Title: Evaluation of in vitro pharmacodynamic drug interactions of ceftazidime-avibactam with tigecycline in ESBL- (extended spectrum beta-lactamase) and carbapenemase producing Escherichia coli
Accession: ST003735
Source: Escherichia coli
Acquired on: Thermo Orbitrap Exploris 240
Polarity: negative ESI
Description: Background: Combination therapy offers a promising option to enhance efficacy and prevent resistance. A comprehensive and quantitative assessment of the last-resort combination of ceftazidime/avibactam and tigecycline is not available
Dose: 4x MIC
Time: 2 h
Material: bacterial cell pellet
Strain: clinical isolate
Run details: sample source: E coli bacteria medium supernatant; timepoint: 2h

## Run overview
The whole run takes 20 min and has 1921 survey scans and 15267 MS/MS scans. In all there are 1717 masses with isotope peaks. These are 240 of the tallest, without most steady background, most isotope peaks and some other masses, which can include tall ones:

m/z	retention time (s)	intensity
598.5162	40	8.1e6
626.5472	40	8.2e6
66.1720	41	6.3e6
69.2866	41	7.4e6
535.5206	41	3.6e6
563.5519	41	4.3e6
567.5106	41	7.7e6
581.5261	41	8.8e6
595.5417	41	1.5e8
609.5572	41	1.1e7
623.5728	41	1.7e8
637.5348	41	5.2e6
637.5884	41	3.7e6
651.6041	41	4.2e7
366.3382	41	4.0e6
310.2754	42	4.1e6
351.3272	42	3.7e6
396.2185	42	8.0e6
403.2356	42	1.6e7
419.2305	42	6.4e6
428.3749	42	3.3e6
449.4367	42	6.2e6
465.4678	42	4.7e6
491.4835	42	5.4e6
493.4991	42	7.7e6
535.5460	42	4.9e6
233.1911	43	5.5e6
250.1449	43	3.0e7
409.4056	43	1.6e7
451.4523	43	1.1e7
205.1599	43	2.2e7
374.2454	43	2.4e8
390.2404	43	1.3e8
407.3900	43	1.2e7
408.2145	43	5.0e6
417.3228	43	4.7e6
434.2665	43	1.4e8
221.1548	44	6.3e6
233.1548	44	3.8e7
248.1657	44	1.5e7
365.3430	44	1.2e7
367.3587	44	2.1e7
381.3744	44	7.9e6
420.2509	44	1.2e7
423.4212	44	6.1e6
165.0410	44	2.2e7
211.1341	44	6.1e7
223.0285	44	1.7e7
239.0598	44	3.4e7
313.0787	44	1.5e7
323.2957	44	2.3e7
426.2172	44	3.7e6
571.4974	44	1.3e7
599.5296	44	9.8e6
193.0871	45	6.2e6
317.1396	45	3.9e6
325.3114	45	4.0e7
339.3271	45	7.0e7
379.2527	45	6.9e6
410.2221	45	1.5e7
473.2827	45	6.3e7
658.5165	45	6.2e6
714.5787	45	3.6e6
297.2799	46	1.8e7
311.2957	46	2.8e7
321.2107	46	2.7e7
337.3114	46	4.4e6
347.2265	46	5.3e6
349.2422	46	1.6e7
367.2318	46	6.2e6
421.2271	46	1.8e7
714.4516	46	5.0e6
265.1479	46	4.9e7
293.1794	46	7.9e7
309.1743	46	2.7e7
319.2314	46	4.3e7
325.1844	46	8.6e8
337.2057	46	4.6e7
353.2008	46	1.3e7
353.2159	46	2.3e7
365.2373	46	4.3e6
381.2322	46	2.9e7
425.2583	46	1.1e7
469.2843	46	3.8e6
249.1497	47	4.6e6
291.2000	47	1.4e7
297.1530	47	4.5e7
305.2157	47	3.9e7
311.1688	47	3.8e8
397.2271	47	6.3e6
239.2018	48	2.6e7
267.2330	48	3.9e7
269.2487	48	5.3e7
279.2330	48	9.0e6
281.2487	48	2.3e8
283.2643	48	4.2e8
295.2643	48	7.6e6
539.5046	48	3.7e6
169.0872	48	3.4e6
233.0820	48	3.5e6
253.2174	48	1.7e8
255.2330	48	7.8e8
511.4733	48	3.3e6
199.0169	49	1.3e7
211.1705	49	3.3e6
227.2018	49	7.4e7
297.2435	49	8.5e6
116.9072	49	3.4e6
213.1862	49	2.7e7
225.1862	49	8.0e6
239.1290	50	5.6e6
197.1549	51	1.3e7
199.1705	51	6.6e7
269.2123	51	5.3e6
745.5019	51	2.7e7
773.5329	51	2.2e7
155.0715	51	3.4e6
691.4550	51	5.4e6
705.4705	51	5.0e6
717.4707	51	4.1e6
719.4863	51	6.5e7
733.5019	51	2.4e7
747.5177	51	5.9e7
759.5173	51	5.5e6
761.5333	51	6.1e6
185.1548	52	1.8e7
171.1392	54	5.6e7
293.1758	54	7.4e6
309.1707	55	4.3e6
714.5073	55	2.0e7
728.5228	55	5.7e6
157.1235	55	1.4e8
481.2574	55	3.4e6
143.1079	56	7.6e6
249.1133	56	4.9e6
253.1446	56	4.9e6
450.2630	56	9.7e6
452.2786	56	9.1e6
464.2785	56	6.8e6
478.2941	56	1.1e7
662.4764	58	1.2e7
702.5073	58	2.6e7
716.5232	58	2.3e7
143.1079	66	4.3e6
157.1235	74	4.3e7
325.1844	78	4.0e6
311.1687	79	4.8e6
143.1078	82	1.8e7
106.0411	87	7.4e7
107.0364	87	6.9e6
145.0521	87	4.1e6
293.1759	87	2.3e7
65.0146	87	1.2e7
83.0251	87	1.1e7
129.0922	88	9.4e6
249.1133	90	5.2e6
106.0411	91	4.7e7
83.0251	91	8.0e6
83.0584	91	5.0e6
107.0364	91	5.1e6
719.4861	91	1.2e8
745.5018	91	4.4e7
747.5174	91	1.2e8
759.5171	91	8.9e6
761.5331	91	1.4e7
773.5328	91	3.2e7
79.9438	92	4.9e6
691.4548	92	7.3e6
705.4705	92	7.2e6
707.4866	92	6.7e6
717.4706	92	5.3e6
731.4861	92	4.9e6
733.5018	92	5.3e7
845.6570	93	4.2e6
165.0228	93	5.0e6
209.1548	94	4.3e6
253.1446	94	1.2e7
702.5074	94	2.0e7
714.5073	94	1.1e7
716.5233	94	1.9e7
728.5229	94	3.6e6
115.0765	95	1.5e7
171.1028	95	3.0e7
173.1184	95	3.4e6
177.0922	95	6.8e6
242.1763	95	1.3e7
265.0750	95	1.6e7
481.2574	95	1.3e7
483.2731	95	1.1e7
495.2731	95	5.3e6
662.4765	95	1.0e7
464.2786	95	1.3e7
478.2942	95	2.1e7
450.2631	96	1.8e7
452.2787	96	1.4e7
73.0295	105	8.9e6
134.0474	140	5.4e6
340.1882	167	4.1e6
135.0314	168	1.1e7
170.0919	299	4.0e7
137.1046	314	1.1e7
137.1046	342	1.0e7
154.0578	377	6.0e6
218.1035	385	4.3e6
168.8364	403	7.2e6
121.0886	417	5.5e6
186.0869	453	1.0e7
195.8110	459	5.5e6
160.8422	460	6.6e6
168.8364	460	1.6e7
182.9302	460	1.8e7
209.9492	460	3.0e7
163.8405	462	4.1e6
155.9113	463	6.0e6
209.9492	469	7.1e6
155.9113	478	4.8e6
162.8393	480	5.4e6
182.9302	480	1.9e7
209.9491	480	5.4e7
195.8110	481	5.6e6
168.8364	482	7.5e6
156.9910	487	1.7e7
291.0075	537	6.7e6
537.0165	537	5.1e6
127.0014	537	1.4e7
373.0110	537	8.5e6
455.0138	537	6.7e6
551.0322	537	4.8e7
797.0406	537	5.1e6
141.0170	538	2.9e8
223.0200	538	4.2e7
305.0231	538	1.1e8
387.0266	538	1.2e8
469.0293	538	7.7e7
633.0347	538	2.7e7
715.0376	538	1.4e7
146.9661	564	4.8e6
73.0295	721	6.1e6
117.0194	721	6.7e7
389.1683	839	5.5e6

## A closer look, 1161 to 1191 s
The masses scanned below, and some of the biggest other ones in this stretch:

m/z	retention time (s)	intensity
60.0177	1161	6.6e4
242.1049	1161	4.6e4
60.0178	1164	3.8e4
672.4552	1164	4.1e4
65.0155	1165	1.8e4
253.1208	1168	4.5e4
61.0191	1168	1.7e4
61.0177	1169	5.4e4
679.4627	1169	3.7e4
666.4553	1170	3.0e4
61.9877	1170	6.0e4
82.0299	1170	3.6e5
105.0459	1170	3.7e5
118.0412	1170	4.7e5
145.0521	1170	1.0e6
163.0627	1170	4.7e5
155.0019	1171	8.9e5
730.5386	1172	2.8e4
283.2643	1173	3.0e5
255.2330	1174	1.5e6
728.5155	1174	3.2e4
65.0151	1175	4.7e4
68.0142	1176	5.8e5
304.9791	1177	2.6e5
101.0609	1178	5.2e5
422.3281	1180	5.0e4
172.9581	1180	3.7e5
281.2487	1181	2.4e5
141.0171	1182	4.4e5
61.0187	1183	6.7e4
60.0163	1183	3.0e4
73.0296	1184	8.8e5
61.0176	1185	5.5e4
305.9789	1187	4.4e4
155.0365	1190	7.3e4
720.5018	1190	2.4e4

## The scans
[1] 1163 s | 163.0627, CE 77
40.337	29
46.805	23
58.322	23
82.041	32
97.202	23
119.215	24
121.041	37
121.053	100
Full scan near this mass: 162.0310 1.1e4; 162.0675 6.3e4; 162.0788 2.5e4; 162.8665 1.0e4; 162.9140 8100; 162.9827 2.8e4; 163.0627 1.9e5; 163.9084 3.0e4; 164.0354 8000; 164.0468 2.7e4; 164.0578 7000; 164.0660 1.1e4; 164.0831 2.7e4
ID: Ion C7H7N4O-, likely [M-H]- of C7H8N4O; structure open.
Peak assignments: 82.041 C3H4N3- (C4H3NO lost); 121.041 C6H5N2O- (CH2N2 lost); 121.053 C5H5N4- (C2H2O lost)
Structure candidates for C7H8N4O [M-H]-, most likely first: 7% 2,5-dimethyl-1H-[1,2,4]triazolo[1,5-a]pyrimidin-7-one, Cc1cc(=O)n2[nH]c(C)nc2n1; 4% N-(4-cyano-1-methylpyrazol-5-yl)acetamide, CC(=O)Nc1c(C#N)cnn1C; 3% CC(=O)Nc1cc(C)nn1C#N (in silico); 86% other

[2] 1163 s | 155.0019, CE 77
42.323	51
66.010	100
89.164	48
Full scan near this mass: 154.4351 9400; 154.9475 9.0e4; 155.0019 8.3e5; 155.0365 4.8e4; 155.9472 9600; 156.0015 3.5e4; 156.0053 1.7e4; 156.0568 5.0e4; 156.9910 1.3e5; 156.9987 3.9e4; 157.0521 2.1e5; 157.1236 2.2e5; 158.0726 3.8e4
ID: Tentative composition C3H7O5S-. This scan alone may not settle the call.

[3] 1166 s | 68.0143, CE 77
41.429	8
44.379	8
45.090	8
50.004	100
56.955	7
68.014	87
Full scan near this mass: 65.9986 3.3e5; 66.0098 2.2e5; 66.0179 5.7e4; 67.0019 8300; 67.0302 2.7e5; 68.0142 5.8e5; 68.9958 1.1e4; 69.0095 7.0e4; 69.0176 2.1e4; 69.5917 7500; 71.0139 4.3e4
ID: Ion C3H2NO-, likely [M-H]- of C3H3NO; structure open. This scan alone may not settle the call.
Peak assignments: 50.004 C3N- (H2O lost); 68.014 C3H2NO- precursor

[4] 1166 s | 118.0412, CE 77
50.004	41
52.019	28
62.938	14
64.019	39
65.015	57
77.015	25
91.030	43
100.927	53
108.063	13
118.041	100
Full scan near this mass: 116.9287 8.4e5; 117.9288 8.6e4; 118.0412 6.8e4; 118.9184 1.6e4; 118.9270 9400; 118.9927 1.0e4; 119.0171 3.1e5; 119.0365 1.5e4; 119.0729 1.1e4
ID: Ion C6H4N3-, likely [M-H]- of C6H5N3; structure open.
Peak assignments: 50.004 C3N- (C3H4N2 lost); 52.019 C3H2N- (C3H2N2 lost); 64.019 C4H2N- (C2H2N2 lost); 65.015 C3HN2- (C3H3N lost); 77.015 C4HN2- (C2H3N lost); 91.030 C5H3N2- (HCN lost); 118.041 C6H4N3- precursor
Structure candidates for C6H5N3 [M-H]-, most likely first: 7% 5H-pyrrolo[2,3-b]pyrazine, c1cnc2[nH]ccc2n1; 5% propane-1,1,3-tricarbonitrile, N#CCCC(C#N)C#N; 3% Pyrazolopyrimidine, c1cnc2ccnn2c1; 85% other

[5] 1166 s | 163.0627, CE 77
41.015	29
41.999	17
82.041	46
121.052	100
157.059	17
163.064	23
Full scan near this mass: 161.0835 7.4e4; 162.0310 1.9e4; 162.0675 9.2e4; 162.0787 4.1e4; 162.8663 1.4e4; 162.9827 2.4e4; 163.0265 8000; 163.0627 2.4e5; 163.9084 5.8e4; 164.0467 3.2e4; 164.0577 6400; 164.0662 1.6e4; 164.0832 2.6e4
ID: Ion C7H7N4O-, likely [M-H]- of C7H8N4O; structure open.
Peak assignments: 41.999 CNO-; 82.041 C3H4N3- (C4H3NO lost); 121.052 C5H5N4- (C2H2O lost); 163.064 C7H7N4O- precursor
Structure candidates for C7H8N4O [M-H]-, most likely first: 11% 2,5-dimethyl-1H-[1,2,4]triazolo[1,5-a]pyrimidin-7-one, Cc1cc(=O)n2[nH]c(C)nc2n1; 3% 3,7-dimethyl-1H-[1,2,4]triazolo[4,3-a]pyrimidin-5-one, Cc1cc(=O)n2c(C)n[nH]c2n1; 86% other

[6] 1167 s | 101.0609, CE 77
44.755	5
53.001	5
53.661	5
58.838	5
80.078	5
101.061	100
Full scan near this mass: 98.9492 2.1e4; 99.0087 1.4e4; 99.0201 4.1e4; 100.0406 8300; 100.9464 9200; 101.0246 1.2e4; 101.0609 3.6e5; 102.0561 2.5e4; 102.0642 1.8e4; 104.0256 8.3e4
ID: Ion formula C5H9O2-; adduct and structure open. This scan alone may not settle the call.

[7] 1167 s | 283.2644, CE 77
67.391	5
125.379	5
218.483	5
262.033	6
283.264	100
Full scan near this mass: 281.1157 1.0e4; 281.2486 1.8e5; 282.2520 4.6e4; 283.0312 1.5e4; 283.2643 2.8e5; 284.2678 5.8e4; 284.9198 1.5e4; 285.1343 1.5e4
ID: Ion formula C18H35O2-; adduct and structure open. This scan alone may not settle the call.

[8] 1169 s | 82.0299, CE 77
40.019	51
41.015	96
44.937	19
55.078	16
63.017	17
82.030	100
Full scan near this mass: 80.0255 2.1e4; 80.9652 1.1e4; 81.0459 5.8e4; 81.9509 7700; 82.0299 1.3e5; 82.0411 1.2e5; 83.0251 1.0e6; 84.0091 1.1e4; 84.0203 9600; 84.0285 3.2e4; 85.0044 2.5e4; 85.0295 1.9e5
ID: Tentative composition C4H4NO-.

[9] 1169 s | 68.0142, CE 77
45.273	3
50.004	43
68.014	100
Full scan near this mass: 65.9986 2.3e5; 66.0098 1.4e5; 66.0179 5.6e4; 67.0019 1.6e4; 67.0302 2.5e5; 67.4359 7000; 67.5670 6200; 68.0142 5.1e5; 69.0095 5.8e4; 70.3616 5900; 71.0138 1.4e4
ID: Ion C3H2NO-, likely [M-H]- of C3H3NO; structure open. This scan alone may not settle the call.
Peak assignments: 50.004 C3N- (H2O lost); 68.014 C3H2NO- precursor

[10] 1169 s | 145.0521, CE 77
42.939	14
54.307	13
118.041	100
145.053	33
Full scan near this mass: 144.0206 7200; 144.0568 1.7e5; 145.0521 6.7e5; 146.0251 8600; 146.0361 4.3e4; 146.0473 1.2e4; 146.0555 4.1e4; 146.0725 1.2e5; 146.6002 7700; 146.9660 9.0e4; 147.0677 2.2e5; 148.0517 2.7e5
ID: Ion C7H5N4-, likely [M-H]- of C7H6N4; structure open. This scan alone may not settle the call.
Peak assignments: 118.041 C6H4N3- (HCN lost); 145.053 C7H5N4- precursor
Structure candidates for C7H6N4 [M-H]-, most likely first: 10% 2-[2-(cyanomethyl)-1H-imidazol-5-yl]acetonitrile, N#CCc1cnc(CC#N)[nH]1; 90% other

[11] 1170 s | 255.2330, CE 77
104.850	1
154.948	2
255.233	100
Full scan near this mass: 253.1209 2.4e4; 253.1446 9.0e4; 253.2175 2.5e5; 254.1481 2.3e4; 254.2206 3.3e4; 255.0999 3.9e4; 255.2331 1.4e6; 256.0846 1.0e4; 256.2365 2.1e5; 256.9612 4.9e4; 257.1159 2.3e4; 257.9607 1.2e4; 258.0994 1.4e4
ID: Ion formula C16H31O2-; adduct and structure open. This scan alone may not settle the call.

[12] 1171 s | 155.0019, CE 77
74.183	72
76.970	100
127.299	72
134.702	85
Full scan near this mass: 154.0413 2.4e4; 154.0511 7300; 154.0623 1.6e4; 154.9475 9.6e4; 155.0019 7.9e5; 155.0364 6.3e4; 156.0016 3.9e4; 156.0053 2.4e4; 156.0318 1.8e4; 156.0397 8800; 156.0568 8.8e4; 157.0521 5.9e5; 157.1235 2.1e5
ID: Tentative composition C3H7O5S-. This scan alone may not settle the call.

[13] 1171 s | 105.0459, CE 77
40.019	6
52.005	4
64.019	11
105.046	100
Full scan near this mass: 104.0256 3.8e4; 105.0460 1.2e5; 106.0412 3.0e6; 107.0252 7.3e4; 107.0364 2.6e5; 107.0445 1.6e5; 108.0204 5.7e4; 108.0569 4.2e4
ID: Ion formula C6H5N2-; adduct and structure open.
Peak assignments: 40.019 C2H2N- (C4H3N lost); 64.019 C4H2N- (C2H3N lost); 105.046 C6H5N2- precursor

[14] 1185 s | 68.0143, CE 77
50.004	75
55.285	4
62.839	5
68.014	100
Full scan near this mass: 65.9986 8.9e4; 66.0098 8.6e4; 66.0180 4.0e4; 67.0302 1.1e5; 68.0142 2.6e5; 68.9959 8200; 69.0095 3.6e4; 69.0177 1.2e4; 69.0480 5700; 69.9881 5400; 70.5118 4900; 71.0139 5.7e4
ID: Ion C3H2NO-, likely [M-H]- of C3H3NO; structure open. This scan alone may not settle the call.
Peak assignments: 50.004 C3N- (H2O lost); 68.014 C3H2NO- precursor
Structure candidates for C3H3NO [M-H]-, most likely first: 4% 2-aminocycloprop-2-en-1-one, Nc1cc1=O; 4% Propiolamide, C#CC(N)=O; 3% Acetyl cyanide, CC(=O)C#N; 89% other

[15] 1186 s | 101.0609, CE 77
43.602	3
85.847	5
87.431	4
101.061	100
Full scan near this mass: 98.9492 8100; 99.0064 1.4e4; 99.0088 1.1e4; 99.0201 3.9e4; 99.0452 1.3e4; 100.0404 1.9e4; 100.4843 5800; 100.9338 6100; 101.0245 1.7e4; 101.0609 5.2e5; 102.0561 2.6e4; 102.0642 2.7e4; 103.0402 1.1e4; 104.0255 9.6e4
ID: Tentative composition C5H9O2-. This scan alone may not settle the call.

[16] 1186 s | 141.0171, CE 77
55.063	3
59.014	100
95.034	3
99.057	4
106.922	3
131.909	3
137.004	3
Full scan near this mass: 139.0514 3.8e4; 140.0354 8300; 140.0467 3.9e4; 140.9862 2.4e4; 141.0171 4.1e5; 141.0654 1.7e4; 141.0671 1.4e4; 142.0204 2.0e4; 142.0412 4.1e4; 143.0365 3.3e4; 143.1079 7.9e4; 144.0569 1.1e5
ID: Tentative composition C4H6NaO4-. Another ion of the same compound would help confirm this.
Peak assignments: 59.014 C2H3O2- (C2H3NaO2 lost)

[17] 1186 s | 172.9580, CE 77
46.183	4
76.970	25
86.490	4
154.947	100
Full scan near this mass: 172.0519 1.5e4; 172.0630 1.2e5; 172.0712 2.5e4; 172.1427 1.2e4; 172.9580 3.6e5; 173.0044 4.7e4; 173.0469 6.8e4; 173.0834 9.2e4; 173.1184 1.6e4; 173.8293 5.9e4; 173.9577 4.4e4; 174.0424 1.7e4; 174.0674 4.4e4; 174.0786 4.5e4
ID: Reads as inorganic or metal-containing ion. This scan alone may not settle the call.

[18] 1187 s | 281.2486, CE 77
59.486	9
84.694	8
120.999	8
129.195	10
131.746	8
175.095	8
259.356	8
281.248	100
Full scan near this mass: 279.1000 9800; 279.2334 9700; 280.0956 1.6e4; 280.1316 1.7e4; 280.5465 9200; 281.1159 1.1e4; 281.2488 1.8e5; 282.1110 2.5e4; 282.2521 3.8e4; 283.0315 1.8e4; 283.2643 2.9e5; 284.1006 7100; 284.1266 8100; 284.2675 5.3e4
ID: Ion formula C18H33O2-; adduct and structure open. This scan alone may not settle the call.

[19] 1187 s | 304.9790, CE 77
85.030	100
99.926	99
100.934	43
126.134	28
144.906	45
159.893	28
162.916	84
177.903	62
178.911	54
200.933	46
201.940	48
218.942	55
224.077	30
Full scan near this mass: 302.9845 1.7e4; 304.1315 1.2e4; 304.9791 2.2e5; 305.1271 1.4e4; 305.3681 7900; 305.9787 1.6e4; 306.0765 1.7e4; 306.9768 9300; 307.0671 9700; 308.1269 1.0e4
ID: Reads as inorganic or metal-containing ion.

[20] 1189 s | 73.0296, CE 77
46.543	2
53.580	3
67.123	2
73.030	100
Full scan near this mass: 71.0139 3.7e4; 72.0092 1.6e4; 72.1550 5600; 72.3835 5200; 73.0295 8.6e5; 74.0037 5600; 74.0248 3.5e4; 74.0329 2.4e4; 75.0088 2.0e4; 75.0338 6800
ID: Ion formula C3H5O2-; adduct and structure open. This scan alone may not settle the call.

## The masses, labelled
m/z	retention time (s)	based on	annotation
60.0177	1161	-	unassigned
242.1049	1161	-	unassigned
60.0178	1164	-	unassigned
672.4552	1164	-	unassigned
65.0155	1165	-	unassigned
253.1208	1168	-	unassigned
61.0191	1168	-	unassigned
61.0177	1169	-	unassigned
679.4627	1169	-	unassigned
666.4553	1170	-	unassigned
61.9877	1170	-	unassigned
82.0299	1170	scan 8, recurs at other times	tentatively C4H4NO- (perhaps background, or a peak's tail)
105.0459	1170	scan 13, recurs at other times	C6H5N2- (perhaps background, or a peak's tail)
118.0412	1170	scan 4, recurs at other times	probably C6H5N3 [M-H]- (perhaps background, or a peak's tail)
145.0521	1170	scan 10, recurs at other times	probably C7H6N4 [M-H]- (perhaps background, or a peak's tail)
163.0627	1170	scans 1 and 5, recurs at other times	probably C7H8N4O [M-H]- (perhaps background, or a peak's tail)
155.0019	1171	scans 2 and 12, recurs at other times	tentatively C3H7O5S- (perhaps background, or a peak's tail)
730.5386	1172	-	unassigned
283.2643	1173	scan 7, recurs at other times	probably C18H35O2- (perhaps background, or a peak's tail)
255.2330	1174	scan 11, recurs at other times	probably C16H31O2- (perhaps background, or a peak's tail)
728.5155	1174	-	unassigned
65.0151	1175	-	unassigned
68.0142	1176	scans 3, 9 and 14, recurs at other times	probably C3H3NO [M-H]- (perhaps background, or a peak's tail)
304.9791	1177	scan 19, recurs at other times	probably an inorganic or metal-containing ion (perhaps background, or a peak's tail)
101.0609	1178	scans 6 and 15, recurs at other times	probably C5H9O2- (perhaps background, or a peak's tail)
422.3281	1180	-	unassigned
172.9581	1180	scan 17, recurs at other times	probably an inorganic or metal-containing ion (perhaps background, or a peak's tail)
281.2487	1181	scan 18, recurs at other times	probably C18H33O2- (perhaps background, or a peak's tail)
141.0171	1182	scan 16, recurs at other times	tentatively C4H6NaO4- (perhaps background, or a peak's tail)
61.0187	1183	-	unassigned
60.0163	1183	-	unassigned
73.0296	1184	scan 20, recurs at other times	probably C3H5O2- (perhaps background, or a peak's tail)
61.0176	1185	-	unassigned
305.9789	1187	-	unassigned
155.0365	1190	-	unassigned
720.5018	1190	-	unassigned